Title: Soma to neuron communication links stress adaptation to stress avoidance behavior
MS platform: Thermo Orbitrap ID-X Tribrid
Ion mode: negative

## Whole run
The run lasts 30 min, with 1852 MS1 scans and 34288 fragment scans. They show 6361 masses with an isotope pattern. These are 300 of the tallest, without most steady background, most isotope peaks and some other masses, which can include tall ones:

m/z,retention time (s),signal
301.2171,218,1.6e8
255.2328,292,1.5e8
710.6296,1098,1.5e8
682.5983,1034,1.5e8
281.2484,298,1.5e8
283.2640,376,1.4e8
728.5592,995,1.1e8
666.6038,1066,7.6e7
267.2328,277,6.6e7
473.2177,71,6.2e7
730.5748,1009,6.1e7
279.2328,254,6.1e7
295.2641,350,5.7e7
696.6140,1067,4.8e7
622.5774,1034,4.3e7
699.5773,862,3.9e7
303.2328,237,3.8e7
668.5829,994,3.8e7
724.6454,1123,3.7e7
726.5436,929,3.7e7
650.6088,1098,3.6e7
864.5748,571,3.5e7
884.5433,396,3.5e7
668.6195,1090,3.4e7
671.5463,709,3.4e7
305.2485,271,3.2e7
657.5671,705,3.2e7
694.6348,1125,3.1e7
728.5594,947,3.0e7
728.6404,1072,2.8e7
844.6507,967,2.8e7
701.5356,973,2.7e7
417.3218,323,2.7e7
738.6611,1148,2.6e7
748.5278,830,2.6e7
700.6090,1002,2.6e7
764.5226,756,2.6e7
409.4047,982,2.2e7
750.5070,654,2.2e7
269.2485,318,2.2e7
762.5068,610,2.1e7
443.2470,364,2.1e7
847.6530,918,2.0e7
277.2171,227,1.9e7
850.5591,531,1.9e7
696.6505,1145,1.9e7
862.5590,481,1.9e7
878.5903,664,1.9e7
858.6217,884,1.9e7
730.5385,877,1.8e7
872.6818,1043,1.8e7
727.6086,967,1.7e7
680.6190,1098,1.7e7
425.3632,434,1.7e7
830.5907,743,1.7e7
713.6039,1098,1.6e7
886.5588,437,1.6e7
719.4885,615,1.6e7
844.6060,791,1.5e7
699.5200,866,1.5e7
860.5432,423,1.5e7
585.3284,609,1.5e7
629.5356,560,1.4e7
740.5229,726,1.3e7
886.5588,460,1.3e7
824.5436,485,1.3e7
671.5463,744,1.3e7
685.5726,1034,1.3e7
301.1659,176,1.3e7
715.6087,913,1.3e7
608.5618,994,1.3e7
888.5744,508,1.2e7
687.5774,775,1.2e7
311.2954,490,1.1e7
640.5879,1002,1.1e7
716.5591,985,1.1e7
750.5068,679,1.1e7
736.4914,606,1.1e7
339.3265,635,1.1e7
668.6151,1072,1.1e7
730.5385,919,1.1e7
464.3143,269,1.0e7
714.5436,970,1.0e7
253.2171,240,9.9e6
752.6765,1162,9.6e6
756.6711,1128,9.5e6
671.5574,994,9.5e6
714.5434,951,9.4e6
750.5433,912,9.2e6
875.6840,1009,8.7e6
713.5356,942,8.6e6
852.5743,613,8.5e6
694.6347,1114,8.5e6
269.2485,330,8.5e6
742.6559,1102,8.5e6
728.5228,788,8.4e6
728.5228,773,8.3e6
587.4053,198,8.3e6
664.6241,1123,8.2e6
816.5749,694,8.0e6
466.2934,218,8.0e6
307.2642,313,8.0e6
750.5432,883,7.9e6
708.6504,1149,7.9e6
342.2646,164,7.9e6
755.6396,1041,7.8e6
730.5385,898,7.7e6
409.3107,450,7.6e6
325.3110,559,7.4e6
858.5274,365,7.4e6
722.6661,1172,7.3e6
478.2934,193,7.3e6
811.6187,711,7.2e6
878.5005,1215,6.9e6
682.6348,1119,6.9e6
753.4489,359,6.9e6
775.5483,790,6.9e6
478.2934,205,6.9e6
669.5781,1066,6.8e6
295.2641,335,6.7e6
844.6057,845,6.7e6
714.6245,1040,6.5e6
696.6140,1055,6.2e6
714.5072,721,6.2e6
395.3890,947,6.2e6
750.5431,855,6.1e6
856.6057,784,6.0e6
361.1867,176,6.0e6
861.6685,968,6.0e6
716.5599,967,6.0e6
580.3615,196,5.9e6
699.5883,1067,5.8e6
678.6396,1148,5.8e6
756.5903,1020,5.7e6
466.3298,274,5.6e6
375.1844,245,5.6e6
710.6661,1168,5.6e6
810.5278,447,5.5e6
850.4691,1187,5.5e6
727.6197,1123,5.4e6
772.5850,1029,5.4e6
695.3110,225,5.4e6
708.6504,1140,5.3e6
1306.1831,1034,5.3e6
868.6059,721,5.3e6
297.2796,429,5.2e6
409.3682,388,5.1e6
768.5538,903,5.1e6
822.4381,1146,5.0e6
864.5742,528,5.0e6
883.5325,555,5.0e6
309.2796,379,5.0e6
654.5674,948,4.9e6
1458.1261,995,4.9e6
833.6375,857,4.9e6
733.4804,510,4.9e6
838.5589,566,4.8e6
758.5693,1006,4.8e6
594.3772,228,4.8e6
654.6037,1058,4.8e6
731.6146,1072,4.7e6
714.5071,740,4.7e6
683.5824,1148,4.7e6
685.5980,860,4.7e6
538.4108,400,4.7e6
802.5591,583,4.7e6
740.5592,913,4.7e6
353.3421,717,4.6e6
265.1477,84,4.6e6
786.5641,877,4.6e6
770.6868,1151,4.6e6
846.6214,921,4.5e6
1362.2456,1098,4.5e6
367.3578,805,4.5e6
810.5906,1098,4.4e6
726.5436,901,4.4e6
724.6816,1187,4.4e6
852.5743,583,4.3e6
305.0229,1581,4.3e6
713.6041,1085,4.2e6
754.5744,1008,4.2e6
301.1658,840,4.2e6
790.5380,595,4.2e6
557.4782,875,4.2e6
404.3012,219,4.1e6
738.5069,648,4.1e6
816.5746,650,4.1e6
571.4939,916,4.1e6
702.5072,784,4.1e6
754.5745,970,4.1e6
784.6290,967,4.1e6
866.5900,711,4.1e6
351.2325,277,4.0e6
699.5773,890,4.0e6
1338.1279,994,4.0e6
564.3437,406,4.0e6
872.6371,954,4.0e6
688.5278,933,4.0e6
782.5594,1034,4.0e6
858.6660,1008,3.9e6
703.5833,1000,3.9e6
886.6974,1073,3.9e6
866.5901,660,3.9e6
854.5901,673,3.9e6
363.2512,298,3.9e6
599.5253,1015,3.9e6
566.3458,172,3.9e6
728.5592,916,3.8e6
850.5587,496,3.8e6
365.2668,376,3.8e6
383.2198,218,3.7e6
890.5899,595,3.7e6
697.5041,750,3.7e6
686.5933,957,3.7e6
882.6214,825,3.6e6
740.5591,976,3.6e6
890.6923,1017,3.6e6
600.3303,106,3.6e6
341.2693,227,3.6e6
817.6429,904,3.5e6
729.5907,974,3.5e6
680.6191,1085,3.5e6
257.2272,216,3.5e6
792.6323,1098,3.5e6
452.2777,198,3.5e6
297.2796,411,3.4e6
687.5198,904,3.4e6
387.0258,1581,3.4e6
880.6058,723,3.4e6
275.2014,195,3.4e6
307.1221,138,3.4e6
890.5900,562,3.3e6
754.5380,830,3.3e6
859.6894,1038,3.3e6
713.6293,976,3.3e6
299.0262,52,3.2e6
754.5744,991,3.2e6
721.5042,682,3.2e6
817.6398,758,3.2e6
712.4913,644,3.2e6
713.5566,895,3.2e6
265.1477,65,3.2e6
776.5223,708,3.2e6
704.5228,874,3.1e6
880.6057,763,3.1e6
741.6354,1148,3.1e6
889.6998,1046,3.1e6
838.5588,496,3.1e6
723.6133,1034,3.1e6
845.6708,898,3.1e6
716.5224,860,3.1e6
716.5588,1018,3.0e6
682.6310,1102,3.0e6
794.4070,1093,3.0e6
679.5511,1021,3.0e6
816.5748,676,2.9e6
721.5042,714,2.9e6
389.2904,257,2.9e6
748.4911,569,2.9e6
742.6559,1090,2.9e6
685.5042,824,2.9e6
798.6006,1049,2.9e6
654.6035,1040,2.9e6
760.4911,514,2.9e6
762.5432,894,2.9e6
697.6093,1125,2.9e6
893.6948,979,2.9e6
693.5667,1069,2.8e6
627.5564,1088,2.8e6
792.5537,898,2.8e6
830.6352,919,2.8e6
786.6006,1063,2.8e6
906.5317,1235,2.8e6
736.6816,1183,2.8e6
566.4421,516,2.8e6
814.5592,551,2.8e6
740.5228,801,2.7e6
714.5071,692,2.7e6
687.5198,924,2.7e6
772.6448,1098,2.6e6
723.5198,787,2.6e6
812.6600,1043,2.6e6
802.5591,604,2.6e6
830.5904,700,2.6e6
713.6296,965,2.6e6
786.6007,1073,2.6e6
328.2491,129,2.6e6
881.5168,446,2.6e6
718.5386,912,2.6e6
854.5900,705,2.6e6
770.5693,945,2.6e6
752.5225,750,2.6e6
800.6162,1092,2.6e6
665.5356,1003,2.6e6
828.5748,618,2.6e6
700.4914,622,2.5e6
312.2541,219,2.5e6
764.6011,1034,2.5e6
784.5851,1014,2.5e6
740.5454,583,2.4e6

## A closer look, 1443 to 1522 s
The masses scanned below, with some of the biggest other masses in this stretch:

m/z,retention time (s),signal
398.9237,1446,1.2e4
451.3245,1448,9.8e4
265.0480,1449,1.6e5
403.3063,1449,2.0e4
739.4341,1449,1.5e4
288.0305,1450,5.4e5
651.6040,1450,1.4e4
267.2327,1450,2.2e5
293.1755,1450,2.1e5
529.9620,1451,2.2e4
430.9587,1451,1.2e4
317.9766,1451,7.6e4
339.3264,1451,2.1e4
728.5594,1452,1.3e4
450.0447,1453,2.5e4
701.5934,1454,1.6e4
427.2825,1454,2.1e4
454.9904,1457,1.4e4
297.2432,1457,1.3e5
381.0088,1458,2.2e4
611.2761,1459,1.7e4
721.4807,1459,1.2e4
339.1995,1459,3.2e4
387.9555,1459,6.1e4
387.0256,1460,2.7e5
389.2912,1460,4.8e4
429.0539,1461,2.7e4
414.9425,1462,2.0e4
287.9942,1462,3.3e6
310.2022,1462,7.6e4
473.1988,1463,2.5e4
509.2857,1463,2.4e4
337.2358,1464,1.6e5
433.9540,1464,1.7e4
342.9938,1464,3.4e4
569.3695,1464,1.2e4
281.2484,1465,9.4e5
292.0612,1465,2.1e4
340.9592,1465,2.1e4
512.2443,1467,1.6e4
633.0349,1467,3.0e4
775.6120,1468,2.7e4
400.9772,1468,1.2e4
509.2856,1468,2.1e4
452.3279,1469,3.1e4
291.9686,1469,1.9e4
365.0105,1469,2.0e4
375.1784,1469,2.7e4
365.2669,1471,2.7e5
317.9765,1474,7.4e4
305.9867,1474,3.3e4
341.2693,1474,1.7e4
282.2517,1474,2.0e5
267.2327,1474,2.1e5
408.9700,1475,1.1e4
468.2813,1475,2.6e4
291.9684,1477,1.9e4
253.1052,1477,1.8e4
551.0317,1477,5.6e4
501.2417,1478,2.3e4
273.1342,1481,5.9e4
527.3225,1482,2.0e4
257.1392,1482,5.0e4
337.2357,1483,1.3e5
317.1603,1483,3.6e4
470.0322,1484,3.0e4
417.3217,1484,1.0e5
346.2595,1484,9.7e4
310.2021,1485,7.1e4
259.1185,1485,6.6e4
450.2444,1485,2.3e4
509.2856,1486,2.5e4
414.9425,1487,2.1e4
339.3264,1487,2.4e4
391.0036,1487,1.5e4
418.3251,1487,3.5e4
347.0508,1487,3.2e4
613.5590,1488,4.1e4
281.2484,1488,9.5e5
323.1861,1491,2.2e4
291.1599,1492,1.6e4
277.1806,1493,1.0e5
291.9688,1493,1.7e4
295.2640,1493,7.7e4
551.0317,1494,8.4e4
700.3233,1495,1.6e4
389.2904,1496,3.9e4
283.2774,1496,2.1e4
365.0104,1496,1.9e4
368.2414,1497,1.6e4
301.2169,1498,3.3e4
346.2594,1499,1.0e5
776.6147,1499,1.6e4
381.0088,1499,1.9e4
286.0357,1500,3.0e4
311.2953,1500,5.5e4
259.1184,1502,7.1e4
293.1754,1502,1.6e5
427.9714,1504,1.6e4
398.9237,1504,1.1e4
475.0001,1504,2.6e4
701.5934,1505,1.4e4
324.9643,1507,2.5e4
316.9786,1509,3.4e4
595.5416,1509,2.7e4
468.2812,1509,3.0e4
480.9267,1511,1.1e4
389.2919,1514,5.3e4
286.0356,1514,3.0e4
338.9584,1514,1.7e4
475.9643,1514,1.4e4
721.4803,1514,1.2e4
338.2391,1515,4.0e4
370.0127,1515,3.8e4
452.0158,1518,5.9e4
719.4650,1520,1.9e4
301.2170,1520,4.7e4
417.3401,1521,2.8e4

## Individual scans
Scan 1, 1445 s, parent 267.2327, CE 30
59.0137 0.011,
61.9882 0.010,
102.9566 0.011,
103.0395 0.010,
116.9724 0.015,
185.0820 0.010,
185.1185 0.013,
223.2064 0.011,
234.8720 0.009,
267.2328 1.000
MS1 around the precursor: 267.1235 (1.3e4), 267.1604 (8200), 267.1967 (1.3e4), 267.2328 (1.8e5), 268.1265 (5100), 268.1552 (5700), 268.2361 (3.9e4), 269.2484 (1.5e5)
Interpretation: Tentative composition C17H31O2-.

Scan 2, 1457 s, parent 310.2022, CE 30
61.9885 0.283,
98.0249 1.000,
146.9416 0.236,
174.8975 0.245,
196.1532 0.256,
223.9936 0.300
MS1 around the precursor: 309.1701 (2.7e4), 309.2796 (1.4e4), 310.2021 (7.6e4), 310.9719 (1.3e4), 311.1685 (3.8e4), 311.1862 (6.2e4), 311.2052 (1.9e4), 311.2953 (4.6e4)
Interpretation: Tentative composition C17H28NO4-. This scan alone may not settle the call. Estimated probability 0.83.

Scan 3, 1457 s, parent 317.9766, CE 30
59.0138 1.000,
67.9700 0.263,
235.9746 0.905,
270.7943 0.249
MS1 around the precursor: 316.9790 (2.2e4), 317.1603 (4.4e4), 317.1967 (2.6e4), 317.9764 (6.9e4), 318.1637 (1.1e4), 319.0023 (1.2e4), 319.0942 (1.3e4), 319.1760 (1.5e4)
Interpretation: Likely inorganic or metal-containing ion. Estimated probability 0.80.

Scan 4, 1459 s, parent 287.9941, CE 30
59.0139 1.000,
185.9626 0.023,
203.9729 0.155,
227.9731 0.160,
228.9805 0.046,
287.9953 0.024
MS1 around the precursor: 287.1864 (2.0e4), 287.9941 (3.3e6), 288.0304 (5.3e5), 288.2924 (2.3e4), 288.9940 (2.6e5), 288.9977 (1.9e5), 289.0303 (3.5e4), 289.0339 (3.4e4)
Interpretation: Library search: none. Formula candidates: C8H8N3O5P2- 0.70. The first would be C8H9N3O5P2 as [M-H]-. Mass differences fit C2H4O2 to 227.9731.

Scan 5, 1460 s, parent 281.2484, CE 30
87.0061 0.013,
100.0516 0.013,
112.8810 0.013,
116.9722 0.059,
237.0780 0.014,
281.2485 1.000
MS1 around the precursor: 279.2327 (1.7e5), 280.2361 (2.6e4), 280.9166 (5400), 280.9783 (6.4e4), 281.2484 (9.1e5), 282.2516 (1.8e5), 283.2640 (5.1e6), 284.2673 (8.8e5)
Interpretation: Tentative composition C18H33O2-. This scan alone may not settle the call.

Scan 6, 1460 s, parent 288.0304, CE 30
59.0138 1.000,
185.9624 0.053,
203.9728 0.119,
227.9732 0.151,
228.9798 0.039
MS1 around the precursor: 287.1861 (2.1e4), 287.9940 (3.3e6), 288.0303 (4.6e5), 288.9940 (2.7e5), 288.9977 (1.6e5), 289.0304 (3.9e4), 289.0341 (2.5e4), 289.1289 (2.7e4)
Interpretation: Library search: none. Formula candidates: C7H15NO7PS- 0.15. The spectrum may be mixed.

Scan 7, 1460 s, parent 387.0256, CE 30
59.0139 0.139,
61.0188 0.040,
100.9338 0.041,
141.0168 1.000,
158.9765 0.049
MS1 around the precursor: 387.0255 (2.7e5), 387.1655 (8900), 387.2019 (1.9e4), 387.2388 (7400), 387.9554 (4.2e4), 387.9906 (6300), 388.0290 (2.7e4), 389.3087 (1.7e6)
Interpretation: Probably not a sample metabolite as such: salt cluster ion, C10H15O10Na4-. Estimated probability 0.89.

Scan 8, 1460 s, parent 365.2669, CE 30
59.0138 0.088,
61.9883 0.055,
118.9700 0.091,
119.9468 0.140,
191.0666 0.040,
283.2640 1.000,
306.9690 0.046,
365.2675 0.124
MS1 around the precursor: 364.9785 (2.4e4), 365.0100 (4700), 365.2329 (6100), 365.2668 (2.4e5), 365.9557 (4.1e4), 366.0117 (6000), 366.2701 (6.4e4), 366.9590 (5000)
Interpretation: Tentative composition C20H38NaO4-. This ion alone may not settle the call. Estimated probability 0.84.

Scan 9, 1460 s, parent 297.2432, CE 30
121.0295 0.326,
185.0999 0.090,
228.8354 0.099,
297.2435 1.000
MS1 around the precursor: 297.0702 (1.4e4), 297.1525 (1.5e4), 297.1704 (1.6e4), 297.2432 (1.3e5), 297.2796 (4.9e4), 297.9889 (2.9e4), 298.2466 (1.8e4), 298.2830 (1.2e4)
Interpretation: Tentative composition C18H33O3-. The spectrum may be mixed.

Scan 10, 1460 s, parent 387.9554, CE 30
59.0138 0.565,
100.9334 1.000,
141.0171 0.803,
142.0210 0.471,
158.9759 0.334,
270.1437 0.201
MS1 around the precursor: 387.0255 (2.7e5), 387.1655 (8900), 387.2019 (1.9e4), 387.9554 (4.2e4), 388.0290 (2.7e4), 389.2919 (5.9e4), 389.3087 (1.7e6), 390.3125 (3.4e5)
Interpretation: Likely inorganic or metal-containing ion. This scan alone may not settle the call. Estimated probability 0.78. The spectrum may be mixed.

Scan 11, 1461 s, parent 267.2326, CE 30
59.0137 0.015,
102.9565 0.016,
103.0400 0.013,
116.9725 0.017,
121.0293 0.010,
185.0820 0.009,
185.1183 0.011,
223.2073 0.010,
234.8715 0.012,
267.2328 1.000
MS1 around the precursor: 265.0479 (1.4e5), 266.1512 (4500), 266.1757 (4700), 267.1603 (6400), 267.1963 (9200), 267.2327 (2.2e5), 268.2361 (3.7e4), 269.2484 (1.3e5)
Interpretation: Tentative composition C17H31O2-.

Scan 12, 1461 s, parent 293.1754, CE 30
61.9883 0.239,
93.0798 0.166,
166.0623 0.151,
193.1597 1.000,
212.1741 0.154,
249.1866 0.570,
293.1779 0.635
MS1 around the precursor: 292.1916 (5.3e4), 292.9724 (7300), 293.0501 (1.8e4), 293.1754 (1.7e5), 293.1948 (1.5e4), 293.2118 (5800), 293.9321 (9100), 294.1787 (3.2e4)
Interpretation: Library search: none. Formula candidates: C17H25O4- 0.79. If C17H25O4-: peaks explained: 249.1866 C16H25O2-, 193.1597 C13H21O-. Mass differences fit CO2 to 249.1866.

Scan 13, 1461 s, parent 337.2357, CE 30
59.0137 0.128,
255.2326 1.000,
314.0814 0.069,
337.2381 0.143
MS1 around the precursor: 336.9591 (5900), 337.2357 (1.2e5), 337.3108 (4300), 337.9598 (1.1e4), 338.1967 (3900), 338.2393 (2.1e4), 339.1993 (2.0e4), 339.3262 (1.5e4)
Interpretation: Tentative composition C18H34NaO4-. This ion alone may not settle the call. Estimated probability 0.90.

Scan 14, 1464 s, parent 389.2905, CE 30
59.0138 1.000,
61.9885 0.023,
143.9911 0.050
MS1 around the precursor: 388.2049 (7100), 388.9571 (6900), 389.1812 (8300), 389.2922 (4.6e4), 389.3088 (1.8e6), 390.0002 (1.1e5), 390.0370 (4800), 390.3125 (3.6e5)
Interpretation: Composition C21H41O6-; not identified further. Estimated probability 0.92.

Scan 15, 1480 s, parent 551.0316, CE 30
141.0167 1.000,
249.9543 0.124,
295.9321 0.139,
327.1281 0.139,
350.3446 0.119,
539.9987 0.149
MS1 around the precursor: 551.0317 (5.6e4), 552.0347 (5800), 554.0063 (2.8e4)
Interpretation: Probably not a sample metabolite as such: salt cluster ion, C14H21O14Na6-. This scan alone may not settle the call. Estimated probability 0.74.

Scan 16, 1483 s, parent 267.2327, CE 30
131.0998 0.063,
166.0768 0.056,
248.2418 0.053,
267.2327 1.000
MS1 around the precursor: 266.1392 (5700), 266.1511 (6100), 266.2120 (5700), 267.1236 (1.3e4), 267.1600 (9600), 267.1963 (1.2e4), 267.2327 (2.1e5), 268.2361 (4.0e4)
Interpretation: Tentative composition C17H31O2-. This scan alone may not settle the call.

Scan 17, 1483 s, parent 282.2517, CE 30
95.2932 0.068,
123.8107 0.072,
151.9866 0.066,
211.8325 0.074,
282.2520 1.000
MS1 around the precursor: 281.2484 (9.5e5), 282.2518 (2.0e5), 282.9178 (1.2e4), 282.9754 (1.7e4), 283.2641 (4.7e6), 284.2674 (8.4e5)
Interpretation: Tentative composition C18H33O2-. The selected precursor is its M+1 isotope peak.

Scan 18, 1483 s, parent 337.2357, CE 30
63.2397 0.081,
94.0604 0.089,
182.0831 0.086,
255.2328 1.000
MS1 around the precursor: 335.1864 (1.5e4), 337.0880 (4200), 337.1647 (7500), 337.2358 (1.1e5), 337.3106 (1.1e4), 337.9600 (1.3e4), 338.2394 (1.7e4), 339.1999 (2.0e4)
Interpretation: Tentative composition C18H34NaO4-. This ion alone may not settle the call. Estimated probability 0.78.

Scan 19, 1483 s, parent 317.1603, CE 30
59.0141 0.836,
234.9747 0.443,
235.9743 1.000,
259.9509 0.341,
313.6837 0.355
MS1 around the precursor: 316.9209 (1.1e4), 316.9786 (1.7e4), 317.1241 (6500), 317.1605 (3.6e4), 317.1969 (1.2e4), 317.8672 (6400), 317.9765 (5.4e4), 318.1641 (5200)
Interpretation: Tentative composition C15H25O7-. This scan alone may not settle the call. Much of the strong signal is not assigned to this ion. The spectrum may be mixed.

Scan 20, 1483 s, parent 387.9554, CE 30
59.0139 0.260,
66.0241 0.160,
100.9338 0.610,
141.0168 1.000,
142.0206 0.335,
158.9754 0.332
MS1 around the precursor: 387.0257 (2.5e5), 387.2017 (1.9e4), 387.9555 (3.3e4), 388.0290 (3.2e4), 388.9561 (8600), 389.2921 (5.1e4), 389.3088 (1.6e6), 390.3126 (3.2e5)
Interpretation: Likely inorganic or metal-containing ion. This scan alone may not settle the call. Estimated probability 0.78. The spectrum may be mixed.

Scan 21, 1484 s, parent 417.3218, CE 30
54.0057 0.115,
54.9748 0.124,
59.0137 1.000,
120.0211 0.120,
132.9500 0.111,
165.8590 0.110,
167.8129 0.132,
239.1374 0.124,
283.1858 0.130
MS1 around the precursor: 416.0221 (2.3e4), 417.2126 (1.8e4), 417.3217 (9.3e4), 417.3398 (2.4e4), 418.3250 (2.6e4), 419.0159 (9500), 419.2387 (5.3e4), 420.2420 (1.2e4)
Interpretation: Composition C23H45O6-; not identified further. This scan alone may not settle the call. Estimated probability 0.94.

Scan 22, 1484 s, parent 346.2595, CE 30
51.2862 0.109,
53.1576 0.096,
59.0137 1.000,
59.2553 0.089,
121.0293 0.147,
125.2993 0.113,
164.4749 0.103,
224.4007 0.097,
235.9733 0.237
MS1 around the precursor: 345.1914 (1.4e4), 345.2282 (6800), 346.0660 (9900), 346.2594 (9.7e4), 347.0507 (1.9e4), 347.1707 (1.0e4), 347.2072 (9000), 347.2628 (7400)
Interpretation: Peaks explained: 121.0293 C7H5O2-, 59.0137 C2H3O2-. Composition C18H36NO5-; not identified further. Estimated probability 0.98.
Chance of each structure for C16H33NO3 [M+CH3COO]-:
  Lauryl diethanolamide, CCCCCCCCCCCC(=O)N(CCO)CCO 28%
  N-[2-(2-hydroxyethoxy)ethyl]dodecanamide, CCCCCCCCCCCC(=O)NCCOCCO 4%
  none of these 68%

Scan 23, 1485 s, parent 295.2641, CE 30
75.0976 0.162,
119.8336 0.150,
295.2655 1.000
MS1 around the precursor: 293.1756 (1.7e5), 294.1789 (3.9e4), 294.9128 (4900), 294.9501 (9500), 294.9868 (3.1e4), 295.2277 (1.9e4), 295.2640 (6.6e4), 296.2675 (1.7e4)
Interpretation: Tentative composition C19H35O2-. This scan alone may not settle the call.

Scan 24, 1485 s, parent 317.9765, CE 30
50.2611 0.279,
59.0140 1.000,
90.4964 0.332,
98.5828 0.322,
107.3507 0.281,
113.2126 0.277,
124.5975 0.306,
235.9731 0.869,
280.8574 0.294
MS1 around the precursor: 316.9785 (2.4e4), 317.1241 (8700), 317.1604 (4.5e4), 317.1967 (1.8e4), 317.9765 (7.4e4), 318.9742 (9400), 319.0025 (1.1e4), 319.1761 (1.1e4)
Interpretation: Probably not a sample metabolite as such: salt cluster ion, C6H11NO8PNaK-. Estimated probability 0.84.

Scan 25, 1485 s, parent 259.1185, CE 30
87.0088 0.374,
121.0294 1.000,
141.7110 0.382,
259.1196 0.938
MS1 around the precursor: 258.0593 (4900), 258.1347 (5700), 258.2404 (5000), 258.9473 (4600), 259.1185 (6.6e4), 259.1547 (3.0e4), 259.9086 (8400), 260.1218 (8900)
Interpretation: Fragment formulas: 121.0294 C7H5O2-, 87.0088 C3H3O3-. Composition C12H19O6-; not identified further. Estimated probability 0.94.

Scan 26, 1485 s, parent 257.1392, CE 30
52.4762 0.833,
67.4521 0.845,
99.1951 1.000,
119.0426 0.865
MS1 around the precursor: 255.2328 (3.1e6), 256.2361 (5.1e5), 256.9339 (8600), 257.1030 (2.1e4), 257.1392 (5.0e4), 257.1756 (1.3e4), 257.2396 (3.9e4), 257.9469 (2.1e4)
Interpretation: Tentative composition C13H21O5-. This scan alone may not settle the call. The spectrum may be mixed.

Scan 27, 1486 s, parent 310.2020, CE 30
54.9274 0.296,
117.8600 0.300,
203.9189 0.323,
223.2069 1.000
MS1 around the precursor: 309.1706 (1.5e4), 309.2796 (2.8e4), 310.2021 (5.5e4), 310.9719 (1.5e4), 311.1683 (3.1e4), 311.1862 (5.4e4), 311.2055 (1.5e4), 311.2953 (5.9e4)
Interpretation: Tentative composition C17H28NO4-. This scan alone may not settle the call. Estimated probability 0.80.

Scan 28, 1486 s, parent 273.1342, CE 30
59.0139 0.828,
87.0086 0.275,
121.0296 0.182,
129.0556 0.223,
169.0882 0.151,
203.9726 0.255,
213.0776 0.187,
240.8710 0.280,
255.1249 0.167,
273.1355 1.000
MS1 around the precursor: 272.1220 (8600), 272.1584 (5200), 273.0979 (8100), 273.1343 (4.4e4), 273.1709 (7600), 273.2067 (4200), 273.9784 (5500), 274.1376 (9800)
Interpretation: Fragment formulas: 87.0086 C3H3O3-, 59.0139 C2H3O2-. Tentative composition C13H21O6-. Estimated probability 0.75.

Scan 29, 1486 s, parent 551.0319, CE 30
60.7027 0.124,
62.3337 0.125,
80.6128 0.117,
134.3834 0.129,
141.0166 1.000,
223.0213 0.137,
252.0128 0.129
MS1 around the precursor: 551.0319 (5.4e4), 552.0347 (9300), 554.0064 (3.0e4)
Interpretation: Probably not a sample metabolite as such: salt cluster ion, C14H21O14Na6-. This scan alone may not settle the call. Estimated probability 0.92.

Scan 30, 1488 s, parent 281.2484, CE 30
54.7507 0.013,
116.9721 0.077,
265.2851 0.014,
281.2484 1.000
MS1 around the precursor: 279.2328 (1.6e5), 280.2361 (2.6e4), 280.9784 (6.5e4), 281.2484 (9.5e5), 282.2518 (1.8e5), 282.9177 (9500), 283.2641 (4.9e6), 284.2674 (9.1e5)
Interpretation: Tentative composition C18H33O2-. This scan alone may not settle the call.

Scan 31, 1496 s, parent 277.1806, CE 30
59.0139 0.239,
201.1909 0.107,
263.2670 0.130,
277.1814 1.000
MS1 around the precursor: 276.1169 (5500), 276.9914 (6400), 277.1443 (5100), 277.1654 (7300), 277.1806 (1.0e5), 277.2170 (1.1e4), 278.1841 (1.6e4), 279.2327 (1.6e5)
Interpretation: Composition C17H25O3-; not identified further. Estimated probability 0.93.

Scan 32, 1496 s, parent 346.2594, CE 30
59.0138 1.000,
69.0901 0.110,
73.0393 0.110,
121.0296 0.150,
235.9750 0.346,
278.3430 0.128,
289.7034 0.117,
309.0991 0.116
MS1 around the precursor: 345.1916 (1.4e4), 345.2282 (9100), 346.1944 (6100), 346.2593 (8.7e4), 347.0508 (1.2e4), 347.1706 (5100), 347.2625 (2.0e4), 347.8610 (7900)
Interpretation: Composition C18H36NO5-; not identified further. Estimated probability 0.98.
Chance of each structure for C16H33NO3 [M+CH3COO]-:
  Lauryl diethanolamide, CCCCCCCCCCCC(=O)N(CCO)CCO 28%
  N-[2-(2-hydroxyethoxy)ethyl]dodecanamide, CCCCCCCCCCCC(=O)NCCOCCO 4%
  none of these 68%

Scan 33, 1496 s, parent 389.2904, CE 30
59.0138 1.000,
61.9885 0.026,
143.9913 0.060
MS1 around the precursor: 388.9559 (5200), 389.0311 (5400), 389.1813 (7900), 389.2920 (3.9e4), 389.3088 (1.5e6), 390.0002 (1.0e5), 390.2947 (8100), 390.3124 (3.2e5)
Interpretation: Composition C21H41O6-; not identified further. Estimated probability 0.97.

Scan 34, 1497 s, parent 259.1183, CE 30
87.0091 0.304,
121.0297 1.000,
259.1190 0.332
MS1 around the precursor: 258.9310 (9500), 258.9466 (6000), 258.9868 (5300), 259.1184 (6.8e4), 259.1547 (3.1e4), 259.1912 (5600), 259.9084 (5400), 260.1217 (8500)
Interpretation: Composition C12H19O6-; not identified further. Estimated probability 0.94.

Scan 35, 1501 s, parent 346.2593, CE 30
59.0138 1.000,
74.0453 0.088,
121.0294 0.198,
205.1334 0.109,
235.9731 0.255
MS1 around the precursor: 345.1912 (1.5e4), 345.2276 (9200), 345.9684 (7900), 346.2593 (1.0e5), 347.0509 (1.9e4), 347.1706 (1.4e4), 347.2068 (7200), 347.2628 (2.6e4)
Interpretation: Composition C18H36NO5-; not identified further. Estimated probability 0.98.
Chance of each structure for C16H33NO3 [M+CH3COO]-:
  Lauryl diethanolamide, CCCCCCCCCCCC(=O)N(CCO)CCO 28%
  N-[2-(2-hydroxyethoxy)ethyl]dodecanamide, CCCCCCCCCCCC(=O)NCCOCCO 4%
  none of these 68%

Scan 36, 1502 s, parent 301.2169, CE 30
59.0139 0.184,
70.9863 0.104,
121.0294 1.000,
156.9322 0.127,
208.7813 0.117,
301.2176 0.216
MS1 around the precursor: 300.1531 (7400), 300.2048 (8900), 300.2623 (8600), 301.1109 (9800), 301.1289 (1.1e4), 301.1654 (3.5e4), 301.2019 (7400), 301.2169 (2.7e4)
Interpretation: Composition C20H29O2-; not identified further. Estimated probability 0.99.

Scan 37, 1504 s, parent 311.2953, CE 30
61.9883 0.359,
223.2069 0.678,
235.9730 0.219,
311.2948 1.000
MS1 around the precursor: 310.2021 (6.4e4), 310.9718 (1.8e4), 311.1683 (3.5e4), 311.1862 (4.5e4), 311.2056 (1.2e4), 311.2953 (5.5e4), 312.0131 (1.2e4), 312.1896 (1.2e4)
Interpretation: Composition C20H39O2-; not identified further. Estimated probability 0.95.

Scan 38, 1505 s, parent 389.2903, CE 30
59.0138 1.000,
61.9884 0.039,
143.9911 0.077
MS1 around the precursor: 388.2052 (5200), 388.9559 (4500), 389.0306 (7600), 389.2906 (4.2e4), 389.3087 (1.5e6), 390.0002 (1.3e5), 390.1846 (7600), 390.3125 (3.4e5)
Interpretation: Composition C21H41O6-; not identified further. Estimated probability 0.97.

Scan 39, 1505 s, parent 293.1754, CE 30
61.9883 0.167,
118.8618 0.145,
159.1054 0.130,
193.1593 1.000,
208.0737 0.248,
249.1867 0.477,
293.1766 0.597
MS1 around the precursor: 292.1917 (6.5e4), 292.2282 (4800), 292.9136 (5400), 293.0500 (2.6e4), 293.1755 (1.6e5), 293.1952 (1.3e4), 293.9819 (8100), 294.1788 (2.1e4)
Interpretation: Assigned product ions: 249.1867 C16H25O2-, 193.1593 C13H21O-. Composition C17H25O4-; not identified further. Estimated probability 0.99.

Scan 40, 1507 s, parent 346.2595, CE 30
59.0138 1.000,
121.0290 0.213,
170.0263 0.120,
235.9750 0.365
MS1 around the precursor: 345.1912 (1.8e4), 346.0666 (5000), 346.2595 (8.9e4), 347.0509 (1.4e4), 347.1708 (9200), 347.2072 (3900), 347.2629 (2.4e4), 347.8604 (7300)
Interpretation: Fragments: 121.0290 C7H5O2-, 59.0138 C2H3O2-. Composition C18H36NO5-; not identified further. Estimated probability 0.98.
Chance of each structure for C16H33NO3 [M+CH3COO]-:
  Lauryl diethanolamide, CCCCCCCCCCCC(=O)N(CCO)CCO 28%
  N-[2-(2-hydroxyethoxy)ethyl]dodecanamide, CCCCCCCCCCCC(=O)NCCOCCO 4%
  none of these 68%

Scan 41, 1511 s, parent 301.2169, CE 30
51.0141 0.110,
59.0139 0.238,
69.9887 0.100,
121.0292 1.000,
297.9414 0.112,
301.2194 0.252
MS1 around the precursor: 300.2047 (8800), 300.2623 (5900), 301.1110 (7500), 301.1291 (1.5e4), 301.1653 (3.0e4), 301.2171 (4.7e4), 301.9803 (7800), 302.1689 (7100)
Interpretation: Fragment formulas: 121.0292 C7H5O2-, 59.0139 C2H3O2-. Composition C20H29O2-; not identified further. Estimated probability 0.96.

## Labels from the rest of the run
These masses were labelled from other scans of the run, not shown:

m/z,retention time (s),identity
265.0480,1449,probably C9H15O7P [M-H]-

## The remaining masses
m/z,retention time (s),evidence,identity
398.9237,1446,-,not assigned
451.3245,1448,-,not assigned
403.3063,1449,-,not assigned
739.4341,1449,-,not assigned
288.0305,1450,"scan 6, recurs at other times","not assigned (perhaps background, or a peak's tail)"
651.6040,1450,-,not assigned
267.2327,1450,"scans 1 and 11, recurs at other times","tentatively C17H31O2- (perhaps background, or a peak's tail)"
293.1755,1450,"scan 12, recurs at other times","not assigned (perhaps background, or a peak's tail)"
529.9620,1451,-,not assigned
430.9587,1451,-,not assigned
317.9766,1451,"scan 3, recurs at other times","probably an inorganic or metal-containing ion (perhaps background, or a peak's tail)"
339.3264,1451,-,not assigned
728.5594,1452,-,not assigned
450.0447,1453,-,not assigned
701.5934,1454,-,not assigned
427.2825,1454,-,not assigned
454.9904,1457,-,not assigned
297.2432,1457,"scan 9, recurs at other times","tentatively C18H33O3- (the spectrum may be mixed) (perhaps background, or a peak's tail)"
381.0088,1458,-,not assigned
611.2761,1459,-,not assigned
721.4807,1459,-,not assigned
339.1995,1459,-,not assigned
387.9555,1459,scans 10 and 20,probably an inorganic or metal-containing ion
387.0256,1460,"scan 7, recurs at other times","probably a salt cluster ion (perhaps background, or a peak's tail)"
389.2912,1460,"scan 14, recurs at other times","C21H41O6- (perhaps background, or a peak's tail)"
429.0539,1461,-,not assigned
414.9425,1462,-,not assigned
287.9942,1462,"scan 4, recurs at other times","not assigned (perhaps background, or a peak's tail)"
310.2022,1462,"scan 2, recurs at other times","tentatively C17H28NO4- (perhaps background, or a peak's tail)"
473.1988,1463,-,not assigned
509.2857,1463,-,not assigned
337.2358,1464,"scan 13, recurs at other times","tentatively C18H34NaO4- (perhaps background, or a peak's tail)"
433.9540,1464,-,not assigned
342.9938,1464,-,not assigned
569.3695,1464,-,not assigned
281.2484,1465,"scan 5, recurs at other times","tentatively C18H33O2- (perhaps background, or a peak's tail)"
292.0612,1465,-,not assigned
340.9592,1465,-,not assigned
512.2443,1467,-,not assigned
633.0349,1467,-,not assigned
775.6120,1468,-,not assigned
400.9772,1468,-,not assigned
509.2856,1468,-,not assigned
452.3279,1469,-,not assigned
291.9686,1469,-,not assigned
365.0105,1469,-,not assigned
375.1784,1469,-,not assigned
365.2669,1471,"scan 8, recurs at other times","tentatively C20H38NaO4- (perhaps background, or a peak's tail)"
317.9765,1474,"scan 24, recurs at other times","probably a salt cluster ion (perhaps background, or a peak's tail)"
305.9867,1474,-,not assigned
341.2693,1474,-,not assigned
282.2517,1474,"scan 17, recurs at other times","perhaps an isotope peak of C18H33O2- (perhaps background, or a peak's tail)"
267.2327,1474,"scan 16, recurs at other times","tentatively C17H31O2- (perhaps background, or a peak's tail)"
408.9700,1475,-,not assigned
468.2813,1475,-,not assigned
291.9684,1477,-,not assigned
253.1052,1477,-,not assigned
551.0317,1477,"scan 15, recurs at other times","probably a salt cluster ion (perhaps background, or a peak's tail)"
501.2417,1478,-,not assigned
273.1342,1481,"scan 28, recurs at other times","tentatively C13H21O6- (perhaps background, or a peak's tail)"
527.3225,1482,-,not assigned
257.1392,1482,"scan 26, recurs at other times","tentatively C13H21O5- (the spectrum may be mixed) (perhaps background, or a peak's tail)"
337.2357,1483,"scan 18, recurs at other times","tentatively C18H34NaO4- (perhaps background, or a peak's tail)"
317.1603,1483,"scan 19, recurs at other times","tentatively C15H25O7- (the spectrum may be mixed) (perhaps background, or a peak's tail)"
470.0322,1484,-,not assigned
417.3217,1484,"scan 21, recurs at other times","probably C23H45O6- (perhaps background, or a peak's tail)"
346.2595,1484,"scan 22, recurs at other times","C18H36NO5- (perhaps background, or a peak's tail)"
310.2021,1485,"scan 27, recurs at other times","tentatively C17H28NO4- (perhaps background, or a peak's tail)"
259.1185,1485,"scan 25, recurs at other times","C12H19O6- (perhaps background, or a peak's tail)"
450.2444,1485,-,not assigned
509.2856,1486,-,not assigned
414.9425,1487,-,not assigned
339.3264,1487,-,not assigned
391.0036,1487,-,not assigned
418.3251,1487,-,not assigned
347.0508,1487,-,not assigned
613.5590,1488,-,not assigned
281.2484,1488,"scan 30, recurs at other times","tentatively C18H33O2- (perhaps background, or a peak's tail)"
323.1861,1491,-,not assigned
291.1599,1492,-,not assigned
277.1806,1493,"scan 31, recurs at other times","C17H25O3- (perhaps background, or a peak's tail)"
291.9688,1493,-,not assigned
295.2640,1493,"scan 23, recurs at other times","tentatively C19H35O2- (perhaps background, or a peak's tail)"
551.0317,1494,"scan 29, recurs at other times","probably a salt cluster ion (perhaps background, or a peak's tail)"
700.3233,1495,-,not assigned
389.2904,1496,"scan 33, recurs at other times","C21H41O6- (perhaps background, or a peak's tail)"
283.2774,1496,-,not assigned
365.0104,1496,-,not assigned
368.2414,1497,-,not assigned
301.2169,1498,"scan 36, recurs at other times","C20H29O2- (perhaps background, or a peak's tail)"
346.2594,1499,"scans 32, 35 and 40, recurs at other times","C18H36NO5- (perhaps background, or a peak's tail)"
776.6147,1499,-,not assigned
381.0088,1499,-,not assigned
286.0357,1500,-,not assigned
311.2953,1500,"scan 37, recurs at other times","C20H39O2- (perhaps background, or a peak's tail)"
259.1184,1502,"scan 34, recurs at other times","C12H19O6- (perhaps background, or a peak's tail)"
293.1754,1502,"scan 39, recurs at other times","C17H25O4- (perhaps background, or a peak's tail)"
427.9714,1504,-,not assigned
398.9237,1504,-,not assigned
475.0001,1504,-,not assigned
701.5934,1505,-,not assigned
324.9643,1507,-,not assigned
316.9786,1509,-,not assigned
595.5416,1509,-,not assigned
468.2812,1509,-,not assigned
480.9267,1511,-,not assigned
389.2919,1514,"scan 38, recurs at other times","C21H41O6- (perhaps background, or a peak's tail)"
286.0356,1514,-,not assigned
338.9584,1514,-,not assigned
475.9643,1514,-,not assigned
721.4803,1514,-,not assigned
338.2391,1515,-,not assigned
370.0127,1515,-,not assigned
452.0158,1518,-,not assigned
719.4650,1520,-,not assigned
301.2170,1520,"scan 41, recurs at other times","C20H29O2- (perhaps background, or a peak's tail)"
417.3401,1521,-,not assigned